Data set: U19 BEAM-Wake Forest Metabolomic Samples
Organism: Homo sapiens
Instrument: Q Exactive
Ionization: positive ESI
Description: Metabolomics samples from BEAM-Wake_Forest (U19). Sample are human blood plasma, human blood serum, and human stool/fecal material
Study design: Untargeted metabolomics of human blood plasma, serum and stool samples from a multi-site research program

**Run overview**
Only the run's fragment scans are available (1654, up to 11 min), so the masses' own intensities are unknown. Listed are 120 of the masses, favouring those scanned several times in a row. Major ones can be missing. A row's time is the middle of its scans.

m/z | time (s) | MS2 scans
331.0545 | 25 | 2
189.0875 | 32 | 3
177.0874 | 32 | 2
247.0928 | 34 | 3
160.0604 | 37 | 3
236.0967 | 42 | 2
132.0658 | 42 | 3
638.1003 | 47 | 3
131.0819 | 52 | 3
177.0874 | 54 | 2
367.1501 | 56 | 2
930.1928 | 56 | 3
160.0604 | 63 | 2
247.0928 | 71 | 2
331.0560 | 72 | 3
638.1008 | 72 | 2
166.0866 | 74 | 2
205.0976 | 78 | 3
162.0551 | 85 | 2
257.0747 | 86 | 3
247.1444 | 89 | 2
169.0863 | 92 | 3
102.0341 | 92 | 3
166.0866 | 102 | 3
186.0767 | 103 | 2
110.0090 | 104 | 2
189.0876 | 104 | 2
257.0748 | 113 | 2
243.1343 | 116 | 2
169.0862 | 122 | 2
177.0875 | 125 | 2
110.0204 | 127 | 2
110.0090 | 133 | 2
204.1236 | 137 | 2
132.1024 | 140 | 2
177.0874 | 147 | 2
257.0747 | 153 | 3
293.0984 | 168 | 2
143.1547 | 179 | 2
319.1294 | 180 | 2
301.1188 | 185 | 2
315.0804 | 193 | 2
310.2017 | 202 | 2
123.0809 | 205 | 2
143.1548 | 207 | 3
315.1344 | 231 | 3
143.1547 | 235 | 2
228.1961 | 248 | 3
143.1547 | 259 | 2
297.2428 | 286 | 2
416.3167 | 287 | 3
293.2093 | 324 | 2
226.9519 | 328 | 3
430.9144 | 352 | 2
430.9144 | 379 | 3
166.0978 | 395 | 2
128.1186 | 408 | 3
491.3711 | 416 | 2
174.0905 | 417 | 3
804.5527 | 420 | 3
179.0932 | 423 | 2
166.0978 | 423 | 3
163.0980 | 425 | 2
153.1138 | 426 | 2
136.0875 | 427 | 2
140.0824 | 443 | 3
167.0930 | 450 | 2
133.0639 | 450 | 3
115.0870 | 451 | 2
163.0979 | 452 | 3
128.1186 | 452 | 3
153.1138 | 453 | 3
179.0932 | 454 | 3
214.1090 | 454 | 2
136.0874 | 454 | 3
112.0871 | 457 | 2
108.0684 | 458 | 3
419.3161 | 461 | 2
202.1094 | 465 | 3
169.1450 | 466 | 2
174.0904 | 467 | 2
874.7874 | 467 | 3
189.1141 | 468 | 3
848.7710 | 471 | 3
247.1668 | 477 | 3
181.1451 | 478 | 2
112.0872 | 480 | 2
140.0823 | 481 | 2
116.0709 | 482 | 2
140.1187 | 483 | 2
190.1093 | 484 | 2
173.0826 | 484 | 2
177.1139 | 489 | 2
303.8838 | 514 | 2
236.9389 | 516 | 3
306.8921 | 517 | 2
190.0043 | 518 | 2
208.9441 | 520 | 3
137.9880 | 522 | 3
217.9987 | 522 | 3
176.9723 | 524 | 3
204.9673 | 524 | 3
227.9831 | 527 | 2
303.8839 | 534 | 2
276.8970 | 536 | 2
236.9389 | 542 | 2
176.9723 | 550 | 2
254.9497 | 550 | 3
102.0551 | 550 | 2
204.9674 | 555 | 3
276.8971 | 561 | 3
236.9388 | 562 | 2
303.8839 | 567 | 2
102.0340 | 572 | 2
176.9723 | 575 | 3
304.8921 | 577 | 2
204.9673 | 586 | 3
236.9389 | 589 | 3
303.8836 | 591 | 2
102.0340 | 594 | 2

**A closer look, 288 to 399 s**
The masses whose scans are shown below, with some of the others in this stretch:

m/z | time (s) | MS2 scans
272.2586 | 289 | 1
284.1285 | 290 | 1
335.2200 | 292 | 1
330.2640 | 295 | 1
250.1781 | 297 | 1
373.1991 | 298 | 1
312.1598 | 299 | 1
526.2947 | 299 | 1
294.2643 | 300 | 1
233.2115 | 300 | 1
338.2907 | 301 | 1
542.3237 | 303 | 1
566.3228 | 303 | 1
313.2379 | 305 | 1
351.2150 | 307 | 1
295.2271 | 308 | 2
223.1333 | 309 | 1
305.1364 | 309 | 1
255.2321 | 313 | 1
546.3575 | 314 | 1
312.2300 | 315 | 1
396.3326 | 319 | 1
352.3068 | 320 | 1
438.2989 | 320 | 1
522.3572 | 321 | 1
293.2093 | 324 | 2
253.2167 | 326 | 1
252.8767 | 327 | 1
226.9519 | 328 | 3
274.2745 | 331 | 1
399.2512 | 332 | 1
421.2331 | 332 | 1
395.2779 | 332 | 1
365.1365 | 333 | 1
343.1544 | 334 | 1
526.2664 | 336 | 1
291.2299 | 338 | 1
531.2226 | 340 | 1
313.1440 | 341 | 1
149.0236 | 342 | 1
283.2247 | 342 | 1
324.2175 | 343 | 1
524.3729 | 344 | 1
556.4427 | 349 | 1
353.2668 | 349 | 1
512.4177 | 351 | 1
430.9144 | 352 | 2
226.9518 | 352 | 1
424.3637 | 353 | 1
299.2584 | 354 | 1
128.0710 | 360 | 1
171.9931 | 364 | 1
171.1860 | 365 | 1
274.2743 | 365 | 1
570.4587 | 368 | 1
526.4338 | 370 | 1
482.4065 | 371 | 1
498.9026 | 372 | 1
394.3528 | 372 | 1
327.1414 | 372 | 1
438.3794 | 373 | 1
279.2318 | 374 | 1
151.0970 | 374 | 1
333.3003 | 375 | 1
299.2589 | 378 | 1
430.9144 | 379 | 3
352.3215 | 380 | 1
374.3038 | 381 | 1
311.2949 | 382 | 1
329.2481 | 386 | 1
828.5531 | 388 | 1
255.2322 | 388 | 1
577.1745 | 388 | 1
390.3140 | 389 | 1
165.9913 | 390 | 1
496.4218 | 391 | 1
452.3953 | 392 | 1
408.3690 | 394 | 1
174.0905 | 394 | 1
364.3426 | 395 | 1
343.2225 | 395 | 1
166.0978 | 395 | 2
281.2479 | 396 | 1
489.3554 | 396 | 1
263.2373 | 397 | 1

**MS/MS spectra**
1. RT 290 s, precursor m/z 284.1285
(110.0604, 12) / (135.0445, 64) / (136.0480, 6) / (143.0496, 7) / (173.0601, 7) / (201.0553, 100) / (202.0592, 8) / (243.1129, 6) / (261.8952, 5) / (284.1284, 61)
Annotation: C17H18NO3+; most likely C17H17NO3 as [M+H]+. No structure assigned. Likely class: Benzodioxoles.
Ranked candidates for C17H17NO3 [M+H]+: O=C(C=CC=Cc1ccc2c(c1)OCO2)N1C=CCCC1 (in silico) (0.12); not listed (0.88)
Fragment ions: m/z 284.1284 C17H18NO3+ (precursor); m/z 201.0553 C12H9O3+ loss of C5H9N; m/z 173.0601 C11H9O2+; m/z 143.0496 C10H7O+; m/z 135.0445 C8H7O2+; m/z 110.0604 C6H8NO+

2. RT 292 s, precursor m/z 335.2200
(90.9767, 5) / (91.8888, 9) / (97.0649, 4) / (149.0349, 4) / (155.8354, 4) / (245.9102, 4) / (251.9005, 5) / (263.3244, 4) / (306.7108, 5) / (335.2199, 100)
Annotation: The ion is C18H32NaO4+. This scan alone may not settle the call.

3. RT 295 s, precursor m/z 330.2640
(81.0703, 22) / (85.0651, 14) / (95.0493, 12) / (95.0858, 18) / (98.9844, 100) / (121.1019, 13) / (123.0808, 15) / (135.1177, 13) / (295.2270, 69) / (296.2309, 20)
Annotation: Tentative composition C18H36NO4+.
Fragment ions: m/z 295.2270 C18H31O3+ loss of H2O + NH3; m/z 135.1177 C10H15+; m/z 123.0808 C8H11O+; m/z 121.1019 C9H13+; m/z 95.0858 C7H11+; m/z 95.0493 C6H7O+; m/z 85.0651 C5H9O+; m/z 81.0703 C6H9+

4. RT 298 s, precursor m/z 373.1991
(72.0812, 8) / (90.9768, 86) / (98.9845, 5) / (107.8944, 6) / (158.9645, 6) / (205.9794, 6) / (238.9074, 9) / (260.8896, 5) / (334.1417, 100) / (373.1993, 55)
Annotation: Tentative composition C20H30NaO5+. This ion alone may not settle the call. Much of the strong signal is not assigned to this ion.

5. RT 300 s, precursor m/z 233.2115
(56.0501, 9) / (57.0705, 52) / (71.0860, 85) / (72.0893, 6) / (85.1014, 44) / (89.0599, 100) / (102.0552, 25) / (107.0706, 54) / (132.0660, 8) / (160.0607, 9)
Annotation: [M+H]+ of C13H28O3; best candidate, uncertain: 2-(2-nonoxyethoxy)ethanol, CCCCCCCCCOCCOCCO. Likely class: Organooxygen compounds.
Ranked candidates for C13H28O3 [M+H]+: 2-(2-nonoxyethoxy)ethanol, CCCCCCCCCOCCOCCO (0.56); 2-[2-(7-methyloctoxy)ethoxy]ethanol, CC(C)CCCCCCOCCOCCO (0.04); not listed (0.40)
Fragment ions: m/z 107.0706 C4H11O3+; m/z 85.1014 C6H13+; m/z 71.0860 C5H11+; m/z 57.0705 C4H9+

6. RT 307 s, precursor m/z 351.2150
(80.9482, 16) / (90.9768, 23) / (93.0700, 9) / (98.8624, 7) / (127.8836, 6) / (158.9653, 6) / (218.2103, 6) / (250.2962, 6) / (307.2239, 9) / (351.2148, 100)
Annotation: Tentative composition C18H32NaO5+. This scan alone may not settle the call.

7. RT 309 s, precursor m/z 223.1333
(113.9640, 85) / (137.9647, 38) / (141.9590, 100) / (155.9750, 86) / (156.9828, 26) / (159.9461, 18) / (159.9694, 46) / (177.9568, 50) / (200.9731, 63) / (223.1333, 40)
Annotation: Likely inorganic or metal-containing ion. This scan alone may not settle the call.

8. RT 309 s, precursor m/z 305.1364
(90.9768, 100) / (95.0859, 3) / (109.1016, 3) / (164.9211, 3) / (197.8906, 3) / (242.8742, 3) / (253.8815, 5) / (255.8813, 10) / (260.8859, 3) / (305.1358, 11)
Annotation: The ion is C15H22NaO5+. This ion alone may not settle the call. Much of the strong signal is not assigned to this ion.

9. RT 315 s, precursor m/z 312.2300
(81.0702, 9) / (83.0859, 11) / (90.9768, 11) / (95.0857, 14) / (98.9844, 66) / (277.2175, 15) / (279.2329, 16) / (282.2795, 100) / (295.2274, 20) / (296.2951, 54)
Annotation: Tentative composition C14H35NO4P+. This scan alone may not settle the call. Much of the strong signal is not assigned to this ion.

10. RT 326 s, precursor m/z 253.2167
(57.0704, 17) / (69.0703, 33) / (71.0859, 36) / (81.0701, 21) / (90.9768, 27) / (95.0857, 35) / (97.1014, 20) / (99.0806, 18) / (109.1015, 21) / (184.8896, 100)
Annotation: The ion is C16H29O2+.
Fragment ions: m/z 109.1015 C8H13+; m/z 99.0806 C6H11O+; m/z 97.1014 C7H13+; m/z 95.0857 C7H11+; m/z 81.0701 C6H9+; m/z 71.0859 C5H11+; m/z 69.0703 C5H9+; m/z 57.0704 C4H9+

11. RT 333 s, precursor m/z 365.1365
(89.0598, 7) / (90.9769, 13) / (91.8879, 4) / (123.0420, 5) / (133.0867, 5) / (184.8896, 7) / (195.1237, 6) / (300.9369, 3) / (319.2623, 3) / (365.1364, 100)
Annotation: The ion is C20H22NaO5+. This scan alone may not settle the call.

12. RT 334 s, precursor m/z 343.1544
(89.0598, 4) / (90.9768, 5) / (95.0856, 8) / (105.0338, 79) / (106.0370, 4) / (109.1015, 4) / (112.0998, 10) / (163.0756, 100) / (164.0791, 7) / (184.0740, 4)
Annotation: [M+H]+ of C20H22O5; best candidate, uncertain: Di(propylene glycol) dibenzoate, CC(COCC(C)OC(=O)c1ccccc1)OC(=O)c1ccccc1. Likely class: Benzene and substituted derivatives.
Ranked candidates for C20H22O5 [M+H]+: Di(propylene glycol) dibenzoate, CC(COCC(C)OC(=O)c1ccccc1)OC(=O)c1ccccc1 (0.58); 2-(2-benzoyloxypropoxy)propyl benzoate, CC(COC(=O)c1ccccc1)OCC(C)OC(=O)c1ccccc1 (0.11); 3-(3-benzoyloxypropoxy)propyl benzoate, O=C(OCCCOCCCOC(=O)c1ccccc1)c1ccccc1 (0.10); 2-(1-benzoyloxypropan-2-yloxy)propyl benzoate, CC(COC(=O)c1ccccc1)OC(C)COC(=O)c1ccccc1 (0.09); not listed (0.12)
Fragment ions: m/z 163.0756 C10H11O2+; m/z 109.1015 C8H13+; m/z 105.0338 C7H5O+; m/z 95.0856 C7H11+

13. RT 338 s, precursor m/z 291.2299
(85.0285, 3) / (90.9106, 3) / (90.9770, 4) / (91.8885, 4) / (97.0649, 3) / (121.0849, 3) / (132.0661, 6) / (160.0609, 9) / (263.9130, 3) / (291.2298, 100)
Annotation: The ion is C17H32NaO2+. This ion alone may not settle the call.

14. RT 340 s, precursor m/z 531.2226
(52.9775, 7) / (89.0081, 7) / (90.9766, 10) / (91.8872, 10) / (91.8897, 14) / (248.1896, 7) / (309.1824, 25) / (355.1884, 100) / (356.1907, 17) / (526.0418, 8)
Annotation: C26H36NaO10+; most likely C26H36O10 as [M+Na]+. No structure assigned. This scan alone may not settle the call.
Fragment ions: m/z 355.1884 C20H28NaO4+; m/z 309.1824 C19H26NaO2+

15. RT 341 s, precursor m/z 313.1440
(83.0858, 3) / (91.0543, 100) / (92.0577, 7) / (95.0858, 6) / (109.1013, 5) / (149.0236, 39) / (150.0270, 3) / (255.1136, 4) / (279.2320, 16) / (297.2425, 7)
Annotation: Benzyl butyl phthalate, CCCCOC(=O)c1ccccc1C(=O)OCc1ccccc1 or a close isomer (C19H20O4, [M+H]+). Likely class: Benzene and substituted derivatives.
Fragment ions: m/z 149.0236 C8H5O3+; m/z 109.1013 C8H13+; m/z 95.0858 C7H11+; m/z 91.0543 C7H7+

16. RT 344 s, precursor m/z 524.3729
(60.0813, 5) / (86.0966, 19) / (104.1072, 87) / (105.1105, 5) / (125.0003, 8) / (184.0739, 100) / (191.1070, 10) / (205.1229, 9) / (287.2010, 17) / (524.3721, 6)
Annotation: Lipid: LPC 18:0 (C26H54NO7P, [M+H]+).
Fragment ions: m/z 524.3721 C26H55NO7P+ (precursor); m/z 287.2010 C19H27O2+; m/z 205.1229 C13H17O2+; m/z 191.1070 C12H15O2+; m/z 184.0739 C5H15NO4P+; m/z 125.0003 C2H6O4P+; m/z 104.1072 C5H14NO+; m/z 86.0966 C5H12N+; m/z 60.0813 C3H10N+

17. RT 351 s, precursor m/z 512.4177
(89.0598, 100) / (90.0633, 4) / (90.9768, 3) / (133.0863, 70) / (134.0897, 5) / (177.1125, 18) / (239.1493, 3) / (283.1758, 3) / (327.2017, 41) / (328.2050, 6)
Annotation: C26H58NO8+; most likely C26H54O8 as [M+NH4]+. No structure assigned. Likely class: Organooxygen compounds.
Fragment ions: m/z 327.2017 C14H31O8+; m/z 177.1125 C8H17O4+; m/z 133.0863 C6H13O3+; m/z 89.0598 C4H9O2+

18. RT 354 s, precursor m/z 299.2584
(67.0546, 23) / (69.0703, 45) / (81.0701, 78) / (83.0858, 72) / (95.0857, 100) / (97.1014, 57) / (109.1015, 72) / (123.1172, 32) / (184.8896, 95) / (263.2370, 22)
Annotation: The ion is C18H35O3+.
Fragment ions: m/z 263.2370 C18H31O+ loss of 2 H2O; m/z 123.1172 C9H15+; m/z 109.1015 C8H13+; m/z 97.1014 C7H13+; m/z 95.0857 C7H11+; m/z 83.0858 C6H11+; m/z 81.0701 C6H9+; m/z 69.0703 C5H9+; m/z 67.0546 C5H7+

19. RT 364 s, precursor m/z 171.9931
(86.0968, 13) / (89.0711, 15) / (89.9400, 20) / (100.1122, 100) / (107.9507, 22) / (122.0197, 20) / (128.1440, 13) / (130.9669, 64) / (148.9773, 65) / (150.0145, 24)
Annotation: Likely inorganic or metal-containing ion.

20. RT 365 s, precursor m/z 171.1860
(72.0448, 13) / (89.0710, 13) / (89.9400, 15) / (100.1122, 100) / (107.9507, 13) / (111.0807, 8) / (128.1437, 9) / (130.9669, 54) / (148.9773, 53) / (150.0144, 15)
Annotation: Tentative composition C10H23N2+. This scan alone may not settle the call. Much of the strong signal is not assigned to this ion.

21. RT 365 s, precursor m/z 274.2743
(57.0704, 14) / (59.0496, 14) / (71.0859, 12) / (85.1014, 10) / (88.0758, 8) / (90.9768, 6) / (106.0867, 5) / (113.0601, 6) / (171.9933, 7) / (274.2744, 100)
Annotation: The ion is C16H36NO2+.
Fragment ions: m/z 274.2744 C16H36NO2+ (precursor); m/z 106.0867 C4H12NO2+; m/z 88.0758 C4H10NO+; m/z 85.1014 C6H13+; m/z 71.0859 C5H11+; m/z 59.0496 C3H7O+; m/z 57.0704 C4H9+

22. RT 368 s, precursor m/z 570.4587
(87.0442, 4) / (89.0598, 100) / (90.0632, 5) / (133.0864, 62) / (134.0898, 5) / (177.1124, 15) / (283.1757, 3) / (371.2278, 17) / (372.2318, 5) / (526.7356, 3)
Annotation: C29H64NO9+; most likely C29H60O9 as [M+NH4]+. No structure assigned. Likely class: Organooxygen compounds.
Ranked candidates for C29H60O9 [M+NH4]+: CCCCCCCCCCCC(C)OCCOCCOCCOCCOCCOCCOCCOCCO (0.26); CCCCCCCCCCCCCOCCOCCOCCOCCOCCOCCOCCOCCO (0.14); CCCCCCCCCCC(CC)OCCOCCOCCOCCOCCOCCOCCOCCO (in silico) (0.04); CCCCCCC(CCCCCC)OCCOCCOCCOCCOCCOCCOCCOCCO (in silico) (0.03); not listed (0.53)
Fragment ions: m/z 371.2278 C16H35O9+; m/z 177.1124 C8H17O4+; m/z 133.0864 C6H13O3+; m/z 89.0598 C4H9O2+; m/z 87.0442 C4H7O2+

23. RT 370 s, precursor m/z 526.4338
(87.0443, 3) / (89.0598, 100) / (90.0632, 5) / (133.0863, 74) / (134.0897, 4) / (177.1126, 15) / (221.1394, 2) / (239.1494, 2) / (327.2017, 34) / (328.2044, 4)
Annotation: C27H60NO8+; most likely C27H56O8 as [M+NH4]+. No structure assigned. Likely class: Organooxygen compounds.
Ranked candidates for C27H56O8 [M+NH4]+: CCCCCCCCCCCCCOCCOCCOCCOCCOCCOCCOCCO (0.19); CCCCCCCCCCCC(C)OCCOCCOCCOCCOCCOCCOCCO (in silico) (0.10); not listed (0.71)
Fragment ions: m/z 327.2017 C14H31O8+

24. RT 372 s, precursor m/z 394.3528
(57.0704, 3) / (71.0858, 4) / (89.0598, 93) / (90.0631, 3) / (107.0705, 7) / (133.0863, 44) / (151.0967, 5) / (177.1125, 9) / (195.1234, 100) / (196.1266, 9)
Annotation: C21H48NO5+; most likely C21H44O5 as [M+NH4]+. No structure assigned.
Ranked candidates for C21H44O5 [M+NH4]+: 2-[2-[2-(2-tridecoxyethoxy)ethoxy]ethoxy]ethanol, CCCCCCCCCCCCCOCCOCCOCCOCCO (0.13); 2-[2-[2-(2-tridecan-7-yloxyethoxy)ethoxy]ethoxy]ethanol, CCCCCCC(CCCCCC)OCCOCCOCCOCCO (0.06); CCCCCCCCCCCC(C)OCCOCCOCCOCCO (in silico) (0.04); not listed (0.77)
Fragment ions: m/z 195.1234 C8H19O5+; m/z 151.0967 C6H15O4+; m/z 107.0705 C4H11O3+; m/z 71.0858 C5H11+

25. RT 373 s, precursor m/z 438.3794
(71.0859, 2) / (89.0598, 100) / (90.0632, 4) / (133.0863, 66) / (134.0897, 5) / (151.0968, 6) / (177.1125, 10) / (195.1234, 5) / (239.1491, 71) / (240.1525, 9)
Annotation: C23H52NO6+; most likely C23H48O6 as [M+NH4]+. No structure assigned. Likely class: Organooxygen compounds.
Ranked candidates for C23H48O6 [M+NH4]+: 2-[2-[2-[2-(2-tridecoxyethoxy)ethoxy]ethoxy]ethoxy]ethanol, CCCCCCCCCCCCCOCCOCCOCCOCCOCCO (0.13); CCCCCCCCCCCC(C)OCCOCCOCCOCCOCCO (in silico) (0.08); CCCCCCCC(CCCCC)OCCOCCOCCOCCOCCO (0.03); not listed (0.76)
Fragment ions: m/z 239.1491 C10H23O6+; m/z 195.1234 C8H19O5+; m/z 151.0968 C6H15O4+

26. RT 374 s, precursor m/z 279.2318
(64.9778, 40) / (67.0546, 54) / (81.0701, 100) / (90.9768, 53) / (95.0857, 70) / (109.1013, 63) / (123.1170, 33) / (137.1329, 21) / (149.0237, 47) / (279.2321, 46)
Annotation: A weak lead: FA 18:2;O, C18H32O3, [M+H-H2O]+.
Fragment ions: m/z 279.2321 C18H31O2+ (precursor); m/z 137.1329 C10H17+; m/z 123.1170 C9H15+; m/z 109.1013 C8H13+; m/z 95.0857 C7H11+; m/z 81.0701 C6H9+; m/z 67.0546 C5H7+

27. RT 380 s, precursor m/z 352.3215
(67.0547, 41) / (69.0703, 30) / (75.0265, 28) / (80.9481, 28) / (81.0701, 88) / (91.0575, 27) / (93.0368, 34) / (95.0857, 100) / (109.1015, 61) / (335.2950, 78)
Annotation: C22H42NO2+; most likely C22H38O2 as [M+NH4]+. No structure assigned. Likely class: Fatty Acyls.
Fragment ions: m/z 335.2950 C22H39O2+ loss of NH3; m/z 109.1015 C8H13+; m/z 95.0857 C7H11+; m/z 81.0701 C6H9+; m/z 69.0703 C5H9+; m/z 67.0547 C5H7+

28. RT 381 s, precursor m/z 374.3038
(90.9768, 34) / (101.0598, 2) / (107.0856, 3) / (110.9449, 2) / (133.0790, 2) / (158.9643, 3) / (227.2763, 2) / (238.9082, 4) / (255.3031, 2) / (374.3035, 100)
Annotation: The ion is C22H41NNaO2+. This ion alone may not settle the call.

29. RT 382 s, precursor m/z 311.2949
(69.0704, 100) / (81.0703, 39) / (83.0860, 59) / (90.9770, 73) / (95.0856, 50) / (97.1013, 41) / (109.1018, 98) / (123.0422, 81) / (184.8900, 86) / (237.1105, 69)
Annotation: The ion is C20H39O2+.
Fragment ions: m/z 109.1018 C8H13+; m/z 97.1013 C7H13+; m/z 95.0856 C7H11+; m/z 83.0860 C6H11+; m/z 81.0703 C6H9+; m/z 69.0704 C5H9+

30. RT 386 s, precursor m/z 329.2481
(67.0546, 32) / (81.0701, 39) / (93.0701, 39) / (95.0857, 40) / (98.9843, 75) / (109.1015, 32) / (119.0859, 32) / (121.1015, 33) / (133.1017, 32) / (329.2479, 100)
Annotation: The ion is C22H33O2+. Likely class: Fatty Acyls.
Fragment ions: m/z 329.2479 C22H33O2+ (precursor); m/z 133.1017 C10H13+; m/z 121.1015 C9H13+; m/z 119.0859 C9H11+; m/z 109.1015 C8H13+; m/z 95.0857 C7H11+; m/z 93.0701 C7H9+; m/z 81.0701 C6H9+; m/z 67.0546 C5H7+

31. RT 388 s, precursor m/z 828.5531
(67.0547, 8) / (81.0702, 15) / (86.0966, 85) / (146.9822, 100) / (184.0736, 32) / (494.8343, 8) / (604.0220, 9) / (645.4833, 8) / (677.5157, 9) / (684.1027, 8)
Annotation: A weak lead: PC 38:6, C46H80NO8P, [M+Na]+.
Fragment ions: m/z 677.5157 C44H69O5+; m/z 645.4833 C34H71NaO7P+; m/z 146.9822 C2H5NaO4P+; m/z 86.0966 C5H12N+; m/z 81.0702 C6H9+; m/z 67.0547 C5H7+

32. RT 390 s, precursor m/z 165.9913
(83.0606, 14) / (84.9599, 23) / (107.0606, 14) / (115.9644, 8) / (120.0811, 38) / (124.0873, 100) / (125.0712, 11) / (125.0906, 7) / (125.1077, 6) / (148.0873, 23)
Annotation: No confident match or formula.

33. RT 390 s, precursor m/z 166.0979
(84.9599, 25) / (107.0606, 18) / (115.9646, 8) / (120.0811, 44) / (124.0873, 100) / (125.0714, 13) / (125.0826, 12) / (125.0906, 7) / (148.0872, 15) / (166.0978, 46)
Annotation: The ion is C8H12N3O+.
Fragment ions: m/z 166.0978 C8H12N3O+ (precursor); m/z 148.0872 C8H10N3+ loss of H2O; m/z 125.0714 C6H9N2O+ loss of C2H3N; m/z 124.0873 C6H10N3+ loss of C2H2O; m/z 107.0606 C6H7N2+ loss of C2H5NO

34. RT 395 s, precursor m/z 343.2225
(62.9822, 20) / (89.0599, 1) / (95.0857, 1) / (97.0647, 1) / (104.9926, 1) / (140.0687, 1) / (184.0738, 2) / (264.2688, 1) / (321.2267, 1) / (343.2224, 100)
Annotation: Low-mass fragments fit 95.0857 C7H11+, 89.0599 C4H9O2+.

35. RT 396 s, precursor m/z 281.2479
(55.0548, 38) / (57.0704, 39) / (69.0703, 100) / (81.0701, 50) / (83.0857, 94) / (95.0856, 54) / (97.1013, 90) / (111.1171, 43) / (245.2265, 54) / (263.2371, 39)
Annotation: The ion is C18H33O2+. Likely class: Fatty Acyls.
Fragment ions: m/z 263.2371 C18H31O+ loss of H2O; m/z 245.2265 C18H29+ loss of 2 H2O; m/z 111.1171 C8H15+; m/z 97.1013 C7H13+; m/z 95.0856 C7H11+; m/z 83.0857 C6H11+; m/z 81.0701 C6H9+; m/z 69.0703 C5H9+; m/z 57.0704 C4H9+; m/z 55.0548 C4H7+

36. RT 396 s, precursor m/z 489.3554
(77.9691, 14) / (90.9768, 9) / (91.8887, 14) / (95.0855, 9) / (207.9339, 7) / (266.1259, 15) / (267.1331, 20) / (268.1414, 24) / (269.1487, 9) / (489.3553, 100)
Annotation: The ion is C28H50NaO5+. This ion alone may not settle the call.

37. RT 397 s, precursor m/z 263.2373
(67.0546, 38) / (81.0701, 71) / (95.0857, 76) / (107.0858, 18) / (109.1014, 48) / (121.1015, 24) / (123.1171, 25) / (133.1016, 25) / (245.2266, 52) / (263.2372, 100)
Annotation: The ion is C18H31O+.
Fragment ions: m/z 263.2372 C18H31O+ (precursor); m/z 245.2266 C18H29+ loss of H2O; m/z 133.1016 C10H13+; m/z 123.1171 C9H15+; m/z 121.1015 C9H13+; m/z 109.1014 C8H13+; m/z 107.0858 C8H11+; m/z 95.0857 C7H11+; m/z 81.0701 C6H9+; m/z 67.0546 C5H7+

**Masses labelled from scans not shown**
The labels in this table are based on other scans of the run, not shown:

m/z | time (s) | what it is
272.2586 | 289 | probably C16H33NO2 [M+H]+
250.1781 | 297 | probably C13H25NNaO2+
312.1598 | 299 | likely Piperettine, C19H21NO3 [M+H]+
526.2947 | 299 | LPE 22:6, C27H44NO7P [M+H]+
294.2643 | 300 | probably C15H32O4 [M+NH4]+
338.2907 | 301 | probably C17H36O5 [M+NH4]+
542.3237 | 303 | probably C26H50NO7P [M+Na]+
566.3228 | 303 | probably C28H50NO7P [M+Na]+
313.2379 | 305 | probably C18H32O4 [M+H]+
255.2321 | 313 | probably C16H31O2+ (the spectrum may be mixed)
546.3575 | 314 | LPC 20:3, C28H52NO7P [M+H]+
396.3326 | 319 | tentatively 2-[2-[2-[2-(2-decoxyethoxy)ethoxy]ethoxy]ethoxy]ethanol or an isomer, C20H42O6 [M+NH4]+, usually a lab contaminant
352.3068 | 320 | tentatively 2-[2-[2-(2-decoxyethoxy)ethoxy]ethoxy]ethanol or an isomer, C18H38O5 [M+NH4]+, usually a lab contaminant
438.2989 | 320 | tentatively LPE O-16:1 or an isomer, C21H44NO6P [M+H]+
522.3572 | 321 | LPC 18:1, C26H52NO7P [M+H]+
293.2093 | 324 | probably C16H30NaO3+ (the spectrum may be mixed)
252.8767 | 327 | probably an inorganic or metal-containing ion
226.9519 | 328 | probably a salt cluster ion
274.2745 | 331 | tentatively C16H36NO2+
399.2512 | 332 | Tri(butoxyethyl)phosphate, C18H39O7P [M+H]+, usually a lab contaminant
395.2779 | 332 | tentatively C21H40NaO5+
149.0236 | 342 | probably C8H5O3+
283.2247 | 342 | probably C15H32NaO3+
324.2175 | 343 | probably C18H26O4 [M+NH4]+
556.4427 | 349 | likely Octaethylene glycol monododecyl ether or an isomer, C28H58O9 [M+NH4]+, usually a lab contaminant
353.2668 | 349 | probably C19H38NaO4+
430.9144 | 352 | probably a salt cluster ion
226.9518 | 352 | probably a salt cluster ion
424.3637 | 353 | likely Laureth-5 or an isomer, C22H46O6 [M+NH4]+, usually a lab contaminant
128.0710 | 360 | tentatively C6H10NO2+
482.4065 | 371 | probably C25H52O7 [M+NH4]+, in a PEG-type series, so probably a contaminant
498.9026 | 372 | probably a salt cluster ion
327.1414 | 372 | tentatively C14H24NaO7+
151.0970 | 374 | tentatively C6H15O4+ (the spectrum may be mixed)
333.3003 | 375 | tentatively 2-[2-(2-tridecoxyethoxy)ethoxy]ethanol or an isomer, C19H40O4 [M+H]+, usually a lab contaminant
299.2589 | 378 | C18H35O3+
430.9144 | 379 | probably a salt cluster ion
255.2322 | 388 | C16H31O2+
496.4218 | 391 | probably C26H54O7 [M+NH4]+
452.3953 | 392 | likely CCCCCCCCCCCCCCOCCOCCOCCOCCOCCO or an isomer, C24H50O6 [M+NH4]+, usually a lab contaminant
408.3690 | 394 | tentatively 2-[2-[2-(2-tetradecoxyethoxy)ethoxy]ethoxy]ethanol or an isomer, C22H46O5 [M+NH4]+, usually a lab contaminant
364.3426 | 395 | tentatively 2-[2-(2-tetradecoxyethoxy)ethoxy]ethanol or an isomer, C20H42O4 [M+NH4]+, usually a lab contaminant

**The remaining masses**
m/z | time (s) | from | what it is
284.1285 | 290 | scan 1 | probably C17H17NO3 [M+H]+
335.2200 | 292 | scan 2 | probably C18H32NaO4+
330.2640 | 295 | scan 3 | tentatively C18H36NO4+
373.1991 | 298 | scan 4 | tentatively C20H30NaO5+ (the spectrum may be mixed)
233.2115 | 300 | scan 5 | tentatively 2-(2-nonoxyethoxy)ethanol, C13H28O3 [M+H]+, usually a lab contaminant
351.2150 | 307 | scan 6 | tentatively C18H32NaO5+
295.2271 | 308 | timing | probably [M+H-H2O]+ of the molecule that gives 313.2379 (C18H32O4)
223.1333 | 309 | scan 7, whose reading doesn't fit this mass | unlabelled
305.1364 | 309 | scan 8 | probably C15H22NaO5+ (the spectrum may be mixed)
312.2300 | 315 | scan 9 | tentatively C14H35NO4P+ (the spectrum may be mixed)
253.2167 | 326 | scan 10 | C16H29O2+
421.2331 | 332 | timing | probably [M+Na]+ of the molecule that gives 399.2512 (Tri(butoxyethyl)phosphate), usually a lab contaminant
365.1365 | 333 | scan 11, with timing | probably [M+Na]+ of the molecule that gives 343.1544 (tentatively Di(propylene glycol) dibenzoate), usually a lab contaminant
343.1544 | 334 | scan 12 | tentatively Di(propylene glycol) dibenzoate, C20H22O5 [M+H]+, usually a lab contaminant
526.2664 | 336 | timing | probably [M+NH4]+ of the molecule that gives 531.2226 (C26H36O10)
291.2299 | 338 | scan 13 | probably C17H32NaO2+
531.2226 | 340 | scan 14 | probably C26H36O10 [M+Na]+
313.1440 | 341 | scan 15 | Benzyl butyl phthalate or an isomer, C19H20O4 [M+H]+, usually a lab contaminant
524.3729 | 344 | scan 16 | LPC 18:0, C26H54NO7P [M+H]+
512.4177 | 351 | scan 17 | probably C26H54O8 [M+NH4]+, in a PEG-type series, so probably a contaminant
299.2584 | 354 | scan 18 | C18H35O3+
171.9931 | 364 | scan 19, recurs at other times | probably an inorganic or metal-containing ion (perhaps background, or a peak's tail)
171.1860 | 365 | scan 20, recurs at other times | tentatively C10H23N2+ (the spectrum may be mixed) (perhaps background, or a peak's tail)
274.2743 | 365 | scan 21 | C16H36NO2+
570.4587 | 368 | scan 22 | probably C29H60O9 [M+NH4]+, in a PEG-type series, so probably a contaminant
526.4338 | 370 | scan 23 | probably C27H56O8 [M+NH4]+, in a PEG-type series, so probably a contaminant
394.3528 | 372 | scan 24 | probably C21H44O5 [M+NH4]+, in a PEG-type series, so probably a contaminant
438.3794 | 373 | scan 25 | probably C23H48O6 [M+NH4]+, in a PEG-type series, so probably a contaminant
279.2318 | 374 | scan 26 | tentatively FA 18:2;O, C18H32O3 [M+H-H2O]+
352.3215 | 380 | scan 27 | probably C22H38O2 [M+NH4]+
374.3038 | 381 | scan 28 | probably C22H41NNaO2+
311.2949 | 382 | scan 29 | C20H39O2+
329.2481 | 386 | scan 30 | C22H33O2+
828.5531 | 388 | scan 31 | tentatively PC 38:6, C46H80NO8P [M+Na]+
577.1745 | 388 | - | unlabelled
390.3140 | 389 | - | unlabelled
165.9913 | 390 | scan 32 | unlabelled
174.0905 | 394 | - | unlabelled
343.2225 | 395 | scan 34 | unlabelled
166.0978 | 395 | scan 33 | C8H12N3O+
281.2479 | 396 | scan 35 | C18H33O2+
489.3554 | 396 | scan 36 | probably C28H50NaO5+
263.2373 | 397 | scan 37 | C18H31O+

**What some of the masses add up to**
- At 305 s, 2 masses probably come from one molecule, C18H32O4: 313.2379 [M+H]+ and 295.2271 [M+H-H2O]+.
- At 332 s, 2 masses probably come from one molecule, Tri(butoxyethyl)phosphate (C18H39O7P), usually a lab contaminant: 399.2512 [M+H]+ and 421.2331 [M+Na]+.
- At 334 s, 2 masses probably come from one molecule, tentatively Di(propylene glycol) dibenzoate (C20H22O5), usually a lab contaminant: 343.1544 [M+H]+ and 365.1365 [M+Na]+.
- At 340 s, 2 masses probably come from one molecule, C26H36O10: 531.2226 [M+Na]+ and 526.2664 [M+NH4]+.